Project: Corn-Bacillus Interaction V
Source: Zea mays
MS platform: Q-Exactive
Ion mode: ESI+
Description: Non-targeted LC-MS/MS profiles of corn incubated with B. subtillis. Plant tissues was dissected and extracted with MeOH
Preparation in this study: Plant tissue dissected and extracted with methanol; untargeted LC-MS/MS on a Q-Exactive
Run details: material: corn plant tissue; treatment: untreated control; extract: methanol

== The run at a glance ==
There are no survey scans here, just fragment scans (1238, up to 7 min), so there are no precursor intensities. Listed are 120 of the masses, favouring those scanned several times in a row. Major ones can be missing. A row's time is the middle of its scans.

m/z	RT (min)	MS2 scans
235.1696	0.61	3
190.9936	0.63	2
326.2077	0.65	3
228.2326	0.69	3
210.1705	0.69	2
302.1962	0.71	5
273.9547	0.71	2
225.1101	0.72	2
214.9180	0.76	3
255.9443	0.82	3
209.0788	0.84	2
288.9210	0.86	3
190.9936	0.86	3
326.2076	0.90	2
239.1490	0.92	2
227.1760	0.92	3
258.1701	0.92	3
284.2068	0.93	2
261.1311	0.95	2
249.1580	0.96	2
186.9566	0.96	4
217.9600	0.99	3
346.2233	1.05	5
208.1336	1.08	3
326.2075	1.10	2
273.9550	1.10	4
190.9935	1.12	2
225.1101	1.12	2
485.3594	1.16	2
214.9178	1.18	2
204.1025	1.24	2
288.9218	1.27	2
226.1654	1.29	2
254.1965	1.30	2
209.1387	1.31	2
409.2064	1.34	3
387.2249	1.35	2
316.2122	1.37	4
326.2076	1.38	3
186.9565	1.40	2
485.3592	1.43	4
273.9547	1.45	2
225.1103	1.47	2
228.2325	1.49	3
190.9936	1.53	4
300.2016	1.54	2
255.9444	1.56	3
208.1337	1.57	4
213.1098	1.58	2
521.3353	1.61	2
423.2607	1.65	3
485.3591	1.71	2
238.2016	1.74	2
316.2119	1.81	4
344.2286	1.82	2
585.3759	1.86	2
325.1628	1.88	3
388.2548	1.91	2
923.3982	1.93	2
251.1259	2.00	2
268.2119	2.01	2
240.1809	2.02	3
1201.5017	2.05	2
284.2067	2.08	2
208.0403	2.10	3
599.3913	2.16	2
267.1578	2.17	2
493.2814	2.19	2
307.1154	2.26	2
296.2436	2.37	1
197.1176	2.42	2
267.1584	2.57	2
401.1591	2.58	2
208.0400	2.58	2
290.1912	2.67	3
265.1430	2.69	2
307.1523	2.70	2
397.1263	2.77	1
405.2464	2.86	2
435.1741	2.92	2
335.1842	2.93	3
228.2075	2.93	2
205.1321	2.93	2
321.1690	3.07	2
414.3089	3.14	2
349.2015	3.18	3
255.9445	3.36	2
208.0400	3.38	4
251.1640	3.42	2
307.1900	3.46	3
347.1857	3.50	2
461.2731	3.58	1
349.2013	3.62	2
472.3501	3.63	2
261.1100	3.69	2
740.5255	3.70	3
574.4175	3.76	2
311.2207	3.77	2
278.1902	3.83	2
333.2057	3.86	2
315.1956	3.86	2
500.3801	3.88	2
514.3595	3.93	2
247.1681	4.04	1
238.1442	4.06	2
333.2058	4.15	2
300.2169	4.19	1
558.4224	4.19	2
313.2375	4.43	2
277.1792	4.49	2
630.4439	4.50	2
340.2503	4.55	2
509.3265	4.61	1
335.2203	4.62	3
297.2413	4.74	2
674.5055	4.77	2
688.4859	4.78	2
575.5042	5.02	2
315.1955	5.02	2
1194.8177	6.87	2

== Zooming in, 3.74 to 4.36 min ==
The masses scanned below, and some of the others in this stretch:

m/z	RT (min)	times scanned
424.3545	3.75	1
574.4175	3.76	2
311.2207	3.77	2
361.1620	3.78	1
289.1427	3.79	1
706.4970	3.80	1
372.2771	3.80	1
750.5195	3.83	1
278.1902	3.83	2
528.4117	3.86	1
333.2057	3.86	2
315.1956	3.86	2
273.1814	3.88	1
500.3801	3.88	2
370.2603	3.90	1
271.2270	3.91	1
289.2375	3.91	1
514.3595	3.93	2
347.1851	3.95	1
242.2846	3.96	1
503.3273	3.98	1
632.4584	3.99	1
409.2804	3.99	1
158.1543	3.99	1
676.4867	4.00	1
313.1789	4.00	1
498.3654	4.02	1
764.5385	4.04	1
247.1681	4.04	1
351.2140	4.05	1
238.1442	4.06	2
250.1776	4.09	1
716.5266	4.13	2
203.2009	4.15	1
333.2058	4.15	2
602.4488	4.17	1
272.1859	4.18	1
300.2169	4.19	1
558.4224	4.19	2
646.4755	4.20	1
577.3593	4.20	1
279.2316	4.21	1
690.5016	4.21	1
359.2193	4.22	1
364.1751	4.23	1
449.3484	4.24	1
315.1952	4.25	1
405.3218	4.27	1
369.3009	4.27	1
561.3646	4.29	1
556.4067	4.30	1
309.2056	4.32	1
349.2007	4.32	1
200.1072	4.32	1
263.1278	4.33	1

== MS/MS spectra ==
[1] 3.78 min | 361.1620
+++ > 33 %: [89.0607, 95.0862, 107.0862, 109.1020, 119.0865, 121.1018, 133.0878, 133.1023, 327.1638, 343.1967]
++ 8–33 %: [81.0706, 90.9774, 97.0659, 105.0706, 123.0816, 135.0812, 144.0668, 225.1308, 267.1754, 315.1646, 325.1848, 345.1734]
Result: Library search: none. No formula scored well. Neutral losses: HCl to 325.1848. By mass alone: 135.0812 C9H11O+, 121.1018 C9H13+, 109.1020 C8H13+, 107.0862 C8H11+, 105.0706 C8H9+, 95.0862 C7H11+, 89.0607 C4H9O2+, 81.0706 C6H9+. Commonly read as 89.0607 (polyethylene glycol unit), though other structures fit.

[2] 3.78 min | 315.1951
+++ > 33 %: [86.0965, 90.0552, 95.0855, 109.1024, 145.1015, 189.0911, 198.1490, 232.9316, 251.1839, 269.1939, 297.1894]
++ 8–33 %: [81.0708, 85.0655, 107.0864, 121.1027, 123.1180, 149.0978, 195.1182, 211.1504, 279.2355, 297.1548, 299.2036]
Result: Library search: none. No formula scored well. By mass alone: 145.1015 C11H13+, 107.0864 C8H11+, 95.0855 C7H11+, 90.0552 C3H8NO2+, 86.0965 C5H12N+, 85.0655 C5H9O+, 81.0708 C6H9+. Commonly read as 86.0965 (leucine or isoleucine immonium), though other structures fit.

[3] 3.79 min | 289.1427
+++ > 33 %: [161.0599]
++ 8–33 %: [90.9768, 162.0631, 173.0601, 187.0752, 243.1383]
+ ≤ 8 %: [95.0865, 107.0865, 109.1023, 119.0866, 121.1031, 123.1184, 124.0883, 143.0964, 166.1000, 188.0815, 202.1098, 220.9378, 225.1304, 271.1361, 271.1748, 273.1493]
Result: Tentatively CC1(C(=O)O)CCCC2(C)c3ccc(O)cc3C(=O)CC12 (C17H20O4, [M+H]+). A better scan would help confirm this. Estimated probability 0.51.
Chance of each structure for C17H20O4 [M+H]+: CC1(C(=O)O)CCCC2(C)c3ccc(O)cc3C(=O)CC12 0.51 | not listed 0.49
Annotated peaks: 95.0865 C7H11+ | 107.0865 C8H11+ | 161.0599 C10H9O2+ | 173.0601 C11H9O2+ | 187.0752 C12H11O2+ | 243.1383 C16H19O2+ (loss of CH2O2)

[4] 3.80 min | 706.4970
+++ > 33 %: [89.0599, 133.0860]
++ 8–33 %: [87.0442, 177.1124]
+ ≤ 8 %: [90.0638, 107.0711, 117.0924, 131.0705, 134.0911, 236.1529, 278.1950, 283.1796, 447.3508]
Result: Best ion formula, uncertain: C33H72NO14+. Estimated probability 0.53.
Annotated peaks: 87.0442 C4H7O2+ | 89.0599 C4H9O2+ | 131.0705 C6H11O3+ | 133.0860 C6H13O3+ | 177.1124 C8H17O4+

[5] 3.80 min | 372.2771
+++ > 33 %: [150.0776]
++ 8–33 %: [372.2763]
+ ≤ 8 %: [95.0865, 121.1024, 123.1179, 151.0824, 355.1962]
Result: Best ion formula, uncertain: C20H38NO5+. A better scan would help confirm this.

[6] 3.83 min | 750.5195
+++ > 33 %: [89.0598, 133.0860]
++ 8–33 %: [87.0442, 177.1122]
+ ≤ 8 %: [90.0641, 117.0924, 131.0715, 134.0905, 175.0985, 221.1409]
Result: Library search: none. No formula scored well. By mass alone: 89.0598 C4H9O2+, 87.0442 C4H7O2+. Commonly read as 89.0598 (polyethylene glycol unit), though other structures fit.

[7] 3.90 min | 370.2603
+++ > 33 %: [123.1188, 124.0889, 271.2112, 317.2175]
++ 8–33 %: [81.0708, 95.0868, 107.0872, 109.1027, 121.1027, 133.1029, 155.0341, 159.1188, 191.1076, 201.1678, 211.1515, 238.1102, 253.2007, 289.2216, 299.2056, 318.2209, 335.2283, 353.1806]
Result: Best ion formula, uncertain: C20H36NO5+.

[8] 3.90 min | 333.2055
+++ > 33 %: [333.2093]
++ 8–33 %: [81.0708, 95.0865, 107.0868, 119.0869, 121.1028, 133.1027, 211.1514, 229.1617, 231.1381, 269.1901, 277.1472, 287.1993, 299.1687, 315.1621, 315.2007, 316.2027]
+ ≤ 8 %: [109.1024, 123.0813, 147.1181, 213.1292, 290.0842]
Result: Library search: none. No formula scored well. Neutral losses: CH2O2 to 287.1993, CH2O2 + H2O to 269.1901. By mass alone: 123.0813 C8H11O+, 81.0708 C6H9+.

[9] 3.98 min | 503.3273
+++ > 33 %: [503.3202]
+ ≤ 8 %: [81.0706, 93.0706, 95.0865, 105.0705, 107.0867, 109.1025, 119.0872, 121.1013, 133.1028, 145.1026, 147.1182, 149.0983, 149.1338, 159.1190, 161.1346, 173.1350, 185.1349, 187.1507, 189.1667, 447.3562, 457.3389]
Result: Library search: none. No formula scored well. By mass alone: 121.1013 C9H13+, 105.0705 C8H9+, 95.0865 C7H11+, 93.0706 C7H9+, 81.0706 C6H9+.

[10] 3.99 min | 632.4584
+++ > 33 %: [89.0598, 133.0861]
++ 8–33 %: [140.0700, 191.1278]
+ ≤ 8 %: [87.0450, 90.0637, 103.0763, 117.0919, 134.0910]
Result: Ion C30H66NO12+, likely [M+NH4]+ of C30H62O12; structure open. Estimated probability 0.90.
Chance of each structure for C30H62O12 [M+NH4]+: CC(CO)OCC(C)OCC(C)OCC(C)OCC(C)OCC(C)OCC(C)OCC(C)OCCOCCOCCO (in silico) 0.10 | not listed 0.90
Annotated peaks: 87.0450 C4H7O2+ | 89.0598 C4H9O2+ | 133.0861 C6H13O3+ | 191.1278 C9H19O4+

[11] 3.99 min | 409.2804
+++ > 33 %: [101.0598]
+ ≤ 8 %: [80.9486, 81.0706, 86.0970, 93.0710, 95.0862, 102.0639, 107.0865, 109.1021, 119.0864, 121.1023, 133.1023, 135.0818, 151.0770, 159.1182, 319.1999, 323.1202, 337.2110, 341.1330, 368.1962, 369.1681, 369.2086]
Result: Best ion formula, uncertain: C20H41O8+. Another ion of the same compound would help confirm this. Estimated probability 0.65.
Annotated peaks: 101.0598 C5H9O2+

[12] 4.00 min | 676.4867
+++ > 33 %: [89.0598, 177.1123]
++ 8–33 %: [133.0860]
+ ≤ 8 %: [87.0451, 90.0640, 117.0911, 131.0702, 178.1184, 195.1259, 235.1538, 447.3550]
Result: Tentatively CCCCCCCCOCCOCCOCCOCCOCCOCCOCCOCCOCCOCCOCCOCCO (C32H66O13, [M+NH4]+). Estimated probability 0.69.
Chance of each structure for C32H66O13 [M+NH4]+: CCCCCCCCOCCOCCOCCOCCOCCOCCOCCOCCOCCOCCOCCOCCO 0.69 | not listed 0.31
Annotated peaks: 87.0451 C4H7O2+ | 89.0598 C4H9O2+ | 117.0911 C6H13O2+ | 131.0702 C6H11O3+ | 133.0860 C6H13O3+ | 177.1123 C8H17O4+ | 235.1538 C11H23O5+

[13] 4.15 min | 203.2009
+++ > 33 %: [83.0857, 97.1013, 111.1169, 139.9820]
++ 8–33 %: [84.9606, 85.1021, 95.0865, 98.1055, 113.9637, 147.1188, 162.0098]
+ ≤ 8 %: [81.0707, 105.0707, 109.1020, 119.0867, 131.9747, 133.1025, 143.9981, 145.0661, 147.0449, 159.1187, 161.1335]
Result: Ion C12H27O2+, likely [M+H]+ of C12H26O2; structure open. Estimated probability 0.99. Likely class: Fatty Acyls.
Annotated peaks: 81.0707 C6H9+ | 83.0857 C6H11+ | 85.1021 C6H13+ | 95.0865 C7H11+ | 97.1013 C7H13+ | 109.1020 C8H13+ | 111.1169 C8H15+

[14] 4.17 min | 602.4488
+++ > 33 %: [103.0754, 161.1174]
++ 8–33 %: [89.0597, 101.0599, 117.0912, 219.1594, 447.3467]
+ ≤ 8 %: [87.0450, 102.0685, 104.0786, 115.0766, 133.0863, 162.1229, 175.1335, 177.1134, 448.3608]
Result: Ion C29H64NO11+, likely [M+NH4]+ of C29H60O11; structure open. Estimated probability 0.97.
Chance of each structure for C29H60O11 [M+NH4]+: CC(O)COC(C)COC(C)COC(C)COC(C)COC(C)COC(C)COC(C)COC(C)COCCO (in silico) 0.12 | CCOCC(O)COC(C)COC(C)COC(C)COC(C)COC(C)COC(C)COC(C)COC(C)CO 0.05 | CC(CO)OCC(C)OCC(C)OCC(C)OCC(C)OCC(C)OCC(C)OCC(C)OCC(C)OCCO (in silico) 0.04 | not listed 0.79
Annotated peaks: 89.0597 C4H9O2+ | 101.0599 C5H9O2+ | 103.0754 C5H11O2+ | 117.0912 C6H13O2+ | 133.0863 C6H13O3+ | 161.1174 C8H17O3+ | 175.1335 C9H19O3+ | 219.1594 C11H23O4+

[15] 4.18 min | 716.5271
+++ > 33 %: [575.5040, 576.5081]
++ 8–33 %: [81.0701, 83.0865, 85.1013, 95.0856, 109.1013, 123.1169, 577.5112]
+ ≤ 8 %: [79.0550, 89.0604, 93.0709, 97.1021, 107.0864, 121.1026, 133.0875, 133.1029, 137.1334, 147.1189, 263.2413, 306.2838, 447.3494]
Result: [M+H]+ of PE 34:2, C39H74NO8P (rule-based lipid annotation). Only the total of carbons and double bonds is known.
Annotated peaks: 79.0550 C6H7+ | 81.0701 C6H9+ | 83.0865 C6H11+ | 85.1013 C6H13+ | 93.0709 C7H9+ | 95.0856 C7H11+ | 97.1021 C7H13+ | 109.1013 C8H13+ | 123.1169 C9H15+ | 447.3494 C28H47O4+ | 575.5040 C37H67O4+

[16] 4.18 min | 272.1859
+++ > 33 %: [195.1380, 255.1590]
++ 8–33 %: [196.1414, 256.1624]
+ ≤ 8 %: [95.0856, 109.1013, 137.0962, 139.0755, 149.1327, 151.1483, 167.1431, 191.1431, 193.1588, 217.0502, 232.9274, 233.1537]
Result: Ion C14H26NO4+, likely [M+NH4]+ of C14H22O4; structure open. Estimated probability 0.99.
Chance of each structure for C14H22O4 [M+NH4]+: CCC1(C(C)C)OC(=O)C(=C(C)OC(C)=O)C1C 0.17 | CC(C)(C)CC(C)(C)C1=CC(=O)OC1CC(=O)O 0.06 | CCC1(CC)OC(=O)C(=C(C)OC(C)=O)C1(C)C 0.05 | not listed 0.72
Annotated peaks: 109.1013 C8H13+ | 139.0755 C8H11O2+ | 149.1327 C11H17+ | 151.1483 C11H19+ | 195.1380 C12H19O2+ (loss of C2H7NO2) | 255.1590 C14H23O4+ (loss of NH3)

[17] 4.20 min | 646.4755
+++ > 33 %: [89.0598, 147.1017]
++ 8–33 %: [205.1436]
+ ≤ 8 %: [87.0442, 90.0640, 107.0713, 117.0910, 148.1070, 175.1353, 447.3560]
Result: Ion C31H68NO12+, likely [M+NH4]+ of C31H64O12; structure open. Estimated probability 0.97.
Chance of each structure for C31H64O12 [M+NH4]+: CC(CO)OCC(C)OCC(C)OCC(C)OCC(C)OCC(C)OCC(C)OCC(C)OCC(C)OCCOCCO (in silico) 0.13 | COCC(O)COC(C)COC(C)COC(C)COC(C)COC(C)COC(C)COC(C)COC(C)COC(C)CO 0.06 | CC(O)COC(C)COC(C)COC(C)COC(C)COC(C)COC(C)COC(C)COC(C)COCCOCCO (in silico) 0.03 | not listed 0.78
Annotated peaks: 87.0442 C4H7O2+ | 89.0598 C4H9O2+ | 117.0910 C6H13O2+ | 147.1017 C7H15O3+ | 205.1436 C10H21O4+

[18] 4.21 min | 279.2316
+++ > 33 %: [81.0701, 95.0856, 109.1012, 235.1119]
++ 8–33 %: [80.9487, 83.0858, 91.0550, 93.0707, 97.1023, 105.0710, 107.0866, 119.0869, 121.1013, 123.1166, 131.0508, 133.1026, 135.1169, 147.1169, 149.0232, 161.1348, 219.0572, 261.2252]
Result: The ion is C18H31O2+. Estimated probability 1.00.
Annotated peaks: 81.0701 C6H9+ | 83.0858 C6H11+ | 91.0550 C7H7+ | 93.0707 C7H9+ | 95.0856 C7H11+ | 109.1012 C8H13+ | 121.1013 C9H13+ | 123.1166 C9H15+ | 135.1169 C10H15+ | 147.1169 C11H15+

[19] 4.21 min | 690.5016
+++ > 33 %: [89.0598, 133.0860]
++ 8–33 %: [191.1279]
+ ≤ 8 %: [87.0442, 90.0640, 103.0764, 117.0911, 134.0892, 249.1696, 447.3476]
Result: Ion C33H72NO13+, likely [M+NH4]+ of C33H68O13; structure open. Estimated probability 0.91.
Annotated peaks: 89.0598 C4H9O2+ | 117.0911 C6H13O2+ | 133.0860 C6H13O3+ | 191.1279 C9H19O4+

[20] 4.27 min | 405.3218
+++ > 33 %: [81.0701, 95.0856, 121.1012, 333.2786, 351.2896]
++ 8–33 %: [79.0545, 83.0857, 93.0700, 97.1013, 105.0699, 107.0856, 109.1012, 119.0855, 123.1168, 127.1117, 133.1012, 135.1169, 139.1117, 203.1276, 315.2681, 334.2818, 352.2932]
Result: Ion C22H45O6+, likely [M+H]+ of C22H44O6; structure open. Estimated probability 0.99.
Chance of each structure for C22H44O6 [M+H]+: CCCCCCCC(O)C(O)CCC(O)C(O)CCCCCCCCC(=O)O (in silico) 0.07 | 3,5,10,14,15-pentahydroxy-12,16-dimethylicosan-2-one, CCCCC(C)C(O)C(O)CC(C)CC(O)CCCCC(O)CC(O)C(C)=O 0.07 | 9,10,12,13-tetrahydroxydocosanoic acid, CCCCCCCCCC(O)C(O)CC(O)C(O)CCCCCCCC(=O)O 0.07 | not listed 0.79
Annotated peaks: 79.0545 C6H7+ | 81.0701 C6H9+ | 83.0857 C6H11+ | 93.0700 C7H9+ | 95.0856 C7H11+ | 97.1013 C7H13+ | 105.0699 C8H9+ | 107.0856 C8H11+ | 109.1012 C8H13+ | 119.0855 C9H11+ | 121.1012 C9H13+ | 123.1168 C9H15+ | 127.1117 C8H15O+ | 133.1012 C10H13+ | 135.1169 C10H15+ | 139.1117 C9H15O+ | 203.1276 C10H19O4+ | 315.2681 C22H35O+ | 333.2786 C22H37O2+ | 351.2896 C22H39O3+ (loss of 3 H2O)

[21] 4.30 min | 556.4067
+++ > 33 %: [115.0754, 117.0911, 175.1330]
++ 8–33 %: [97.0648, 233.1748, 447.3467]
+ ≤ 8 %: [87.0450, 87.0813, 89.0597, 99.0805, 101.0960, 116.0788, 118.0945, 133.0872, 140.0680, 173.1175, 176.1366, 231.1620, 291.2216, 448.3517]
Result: Ion C27H58NO10+, likely [M+NH4]+ of C27H54O10; structure open. Estimated probability 0.96.
Annotated peaks: 89.0597 C4H9O2+ | 97.0648 C6H9O+ | 99.0805 C6H11O+ | 101.0960 C6H13O+ | 115.0754 C6H11O2+ | 117.0911 C6H13O2+ | 173.1175 C9H17O3+ | 175.1330 C9H19O3+ | 233.1748 C12H25O4+

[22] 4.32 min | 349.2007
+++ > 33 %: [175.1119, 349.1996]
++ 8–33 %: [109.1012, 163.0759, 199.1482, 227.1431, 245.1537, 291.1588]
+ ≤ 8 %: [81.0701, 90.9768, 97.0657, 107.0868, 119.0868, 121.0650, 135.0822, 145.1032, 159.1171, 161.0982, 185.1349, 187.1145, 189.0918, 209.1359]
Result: Ion C20H29O5+, likely [M+H]+ of C20H28O5; structure open. Estimated probability 0.92.
Annotated peaks: 81.0701 C6H9+ | 97.0657 C6H9O+ | 109.1012 C8H13+ | 121.0650 C8H9O+ | 159.1171 C12H15+ | 163.0759 C10H11O2+ | 175.1119 C12H15O+ | 189.0918 C12H13O2+ | 199.1482 C15H19+ | 227.1431 C16H19O+ | 245.1537 C16H21O2+ | 291.1588 C17H23O4+ (loss of C3H6O) | 349.1996 C20H29O5+ (precursor)

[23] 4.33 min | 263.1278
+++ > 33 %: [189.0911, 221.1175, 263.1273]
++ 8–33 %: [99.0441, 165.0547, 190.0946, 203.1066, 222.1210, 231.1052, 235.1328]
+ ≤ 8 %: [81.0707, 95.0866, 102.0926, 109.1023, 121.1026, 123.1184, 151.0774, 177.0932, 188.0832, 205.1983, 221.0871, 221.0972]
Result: The ion is C15H19O4+. Estimated probability 1.00.
Annotated peaks: 95.0866 C7H11+ | 99.0441 C5H7O2+ | 165.0547 C9H9O3+ (loss of C6H10O) | 189.0911 C12H13O2+ (loss of C3H6O2) | 203.1066 C13H15O2+ (loss of C2H4O2) | 221.1175 C13H17O3+ (loss of C2H2O) | 235.1328 C14H19O3+ (loss of CO) | 263.1273 C15H19O4+ (precursor)

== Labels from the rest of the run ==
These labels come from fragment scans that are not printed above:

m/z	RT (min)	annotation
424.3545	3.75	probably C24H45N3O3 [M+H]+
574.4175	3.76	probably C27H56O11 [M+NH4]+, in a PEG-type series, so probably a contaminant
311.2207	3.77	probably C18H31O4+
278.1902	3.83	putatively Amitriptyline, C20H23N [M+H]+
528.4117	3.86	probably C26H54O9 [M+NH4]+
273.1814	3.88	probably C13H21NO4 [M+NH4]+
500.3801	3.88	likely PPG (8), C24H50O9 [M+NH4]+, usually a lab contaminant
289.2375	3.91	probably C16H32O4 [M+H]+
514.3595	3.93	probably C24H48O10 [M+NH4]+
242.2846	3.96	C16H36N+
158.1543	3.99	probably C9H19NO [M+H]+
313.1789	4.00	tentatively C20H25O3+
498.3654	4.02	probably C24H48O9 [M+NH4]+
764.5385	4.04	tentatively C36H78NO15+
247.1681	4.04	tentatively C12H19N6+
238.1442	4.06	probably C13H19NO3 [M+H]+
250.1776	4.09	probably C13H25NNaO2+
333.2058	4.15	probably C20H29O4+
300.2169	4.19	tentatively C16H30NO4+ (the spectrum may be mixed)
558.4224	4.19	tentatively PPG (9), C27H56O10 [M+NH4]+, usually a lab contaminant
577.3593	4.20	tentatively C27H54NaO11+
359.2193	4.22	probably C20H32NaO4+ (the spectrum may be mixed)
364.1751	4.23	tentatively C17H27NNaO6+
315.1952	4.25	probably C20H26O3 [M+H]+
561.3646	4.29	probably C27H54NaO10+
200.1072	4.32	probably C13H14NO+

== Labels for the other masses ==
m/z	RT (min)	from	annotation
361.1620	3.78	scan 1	no label
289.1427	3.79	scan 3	tentatively CC1(C(=O)O)CCCC2(C)c3ccc(O)cc3C(=O)CC12, C17H20O4 [M+H]+
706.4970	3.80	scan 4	tentatively C33H72NO14+, in a PEG-type series, so probably a contaminant
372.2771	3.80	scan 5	tentatively C20H38NO5+
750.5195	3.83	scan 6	no label
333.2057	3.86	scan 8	no label
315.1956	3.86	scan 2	no label
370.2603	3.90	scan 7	tentatively C20H36NO5+
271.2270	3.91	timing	probably [M+H-H2O]+ of the molecule that gives 289.2375 (C16H32O4)
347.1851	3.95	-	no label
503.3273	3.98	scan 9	no label
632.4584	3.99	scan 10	probably C30H62O12 [M+NH4]+, in a PEG-type series, so probably a contaminant
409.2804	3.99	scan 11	tentatively C20H41O8+
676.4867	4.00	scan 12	tentatively CCCCCCCCOCCOCCOCCOCCOCCOCCOCCOCCOCCOCCOCCOCCO, C32H66O13 [M+NH4]+, usually a lab contaminant
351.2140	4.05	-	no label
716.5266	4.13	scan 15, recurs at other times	PE 34:2, C39H74NO8P [M+H]+ (perhaps background, or a peak's tail)
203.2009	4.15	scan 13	probably C12H26O2 [M+H]+
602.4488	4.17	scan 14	probably C29H60O11 [M+NH4]+
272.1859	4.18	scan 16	probably C14H22O4 [M+NH4]+
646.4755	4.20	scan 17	probably C31H64O12 [M+NH4]+
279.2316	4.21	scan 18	C18H31O2+
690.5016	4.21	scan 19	probably C33H68O13 [M+NH4]+
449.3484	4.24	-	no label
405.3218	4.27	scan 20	probably C22H44O6 [M+H]+
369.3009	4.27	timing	probably [M+H-2H2O]+ of the molecule that gives 405.3218 (C22H44O6)
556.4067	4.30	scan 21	probably C27H54O10 [M+NH4]+
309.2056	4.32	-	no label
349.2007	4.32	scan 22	probably C20H28O5 [M+H]+
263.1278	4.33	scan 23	C15H19O4+

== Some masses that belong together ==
- At 3.91 min, 2 masses probably come from one molecule, C16H32O4: 289.2375 [M+H]+ and 271.2270 [M+H-H2O]+.
- At 4.27 min, 2 masses probably come from one molecule, C22H44O6: 405.3218 [M+H]+ and 369.3009 [M+H-2H2O]+.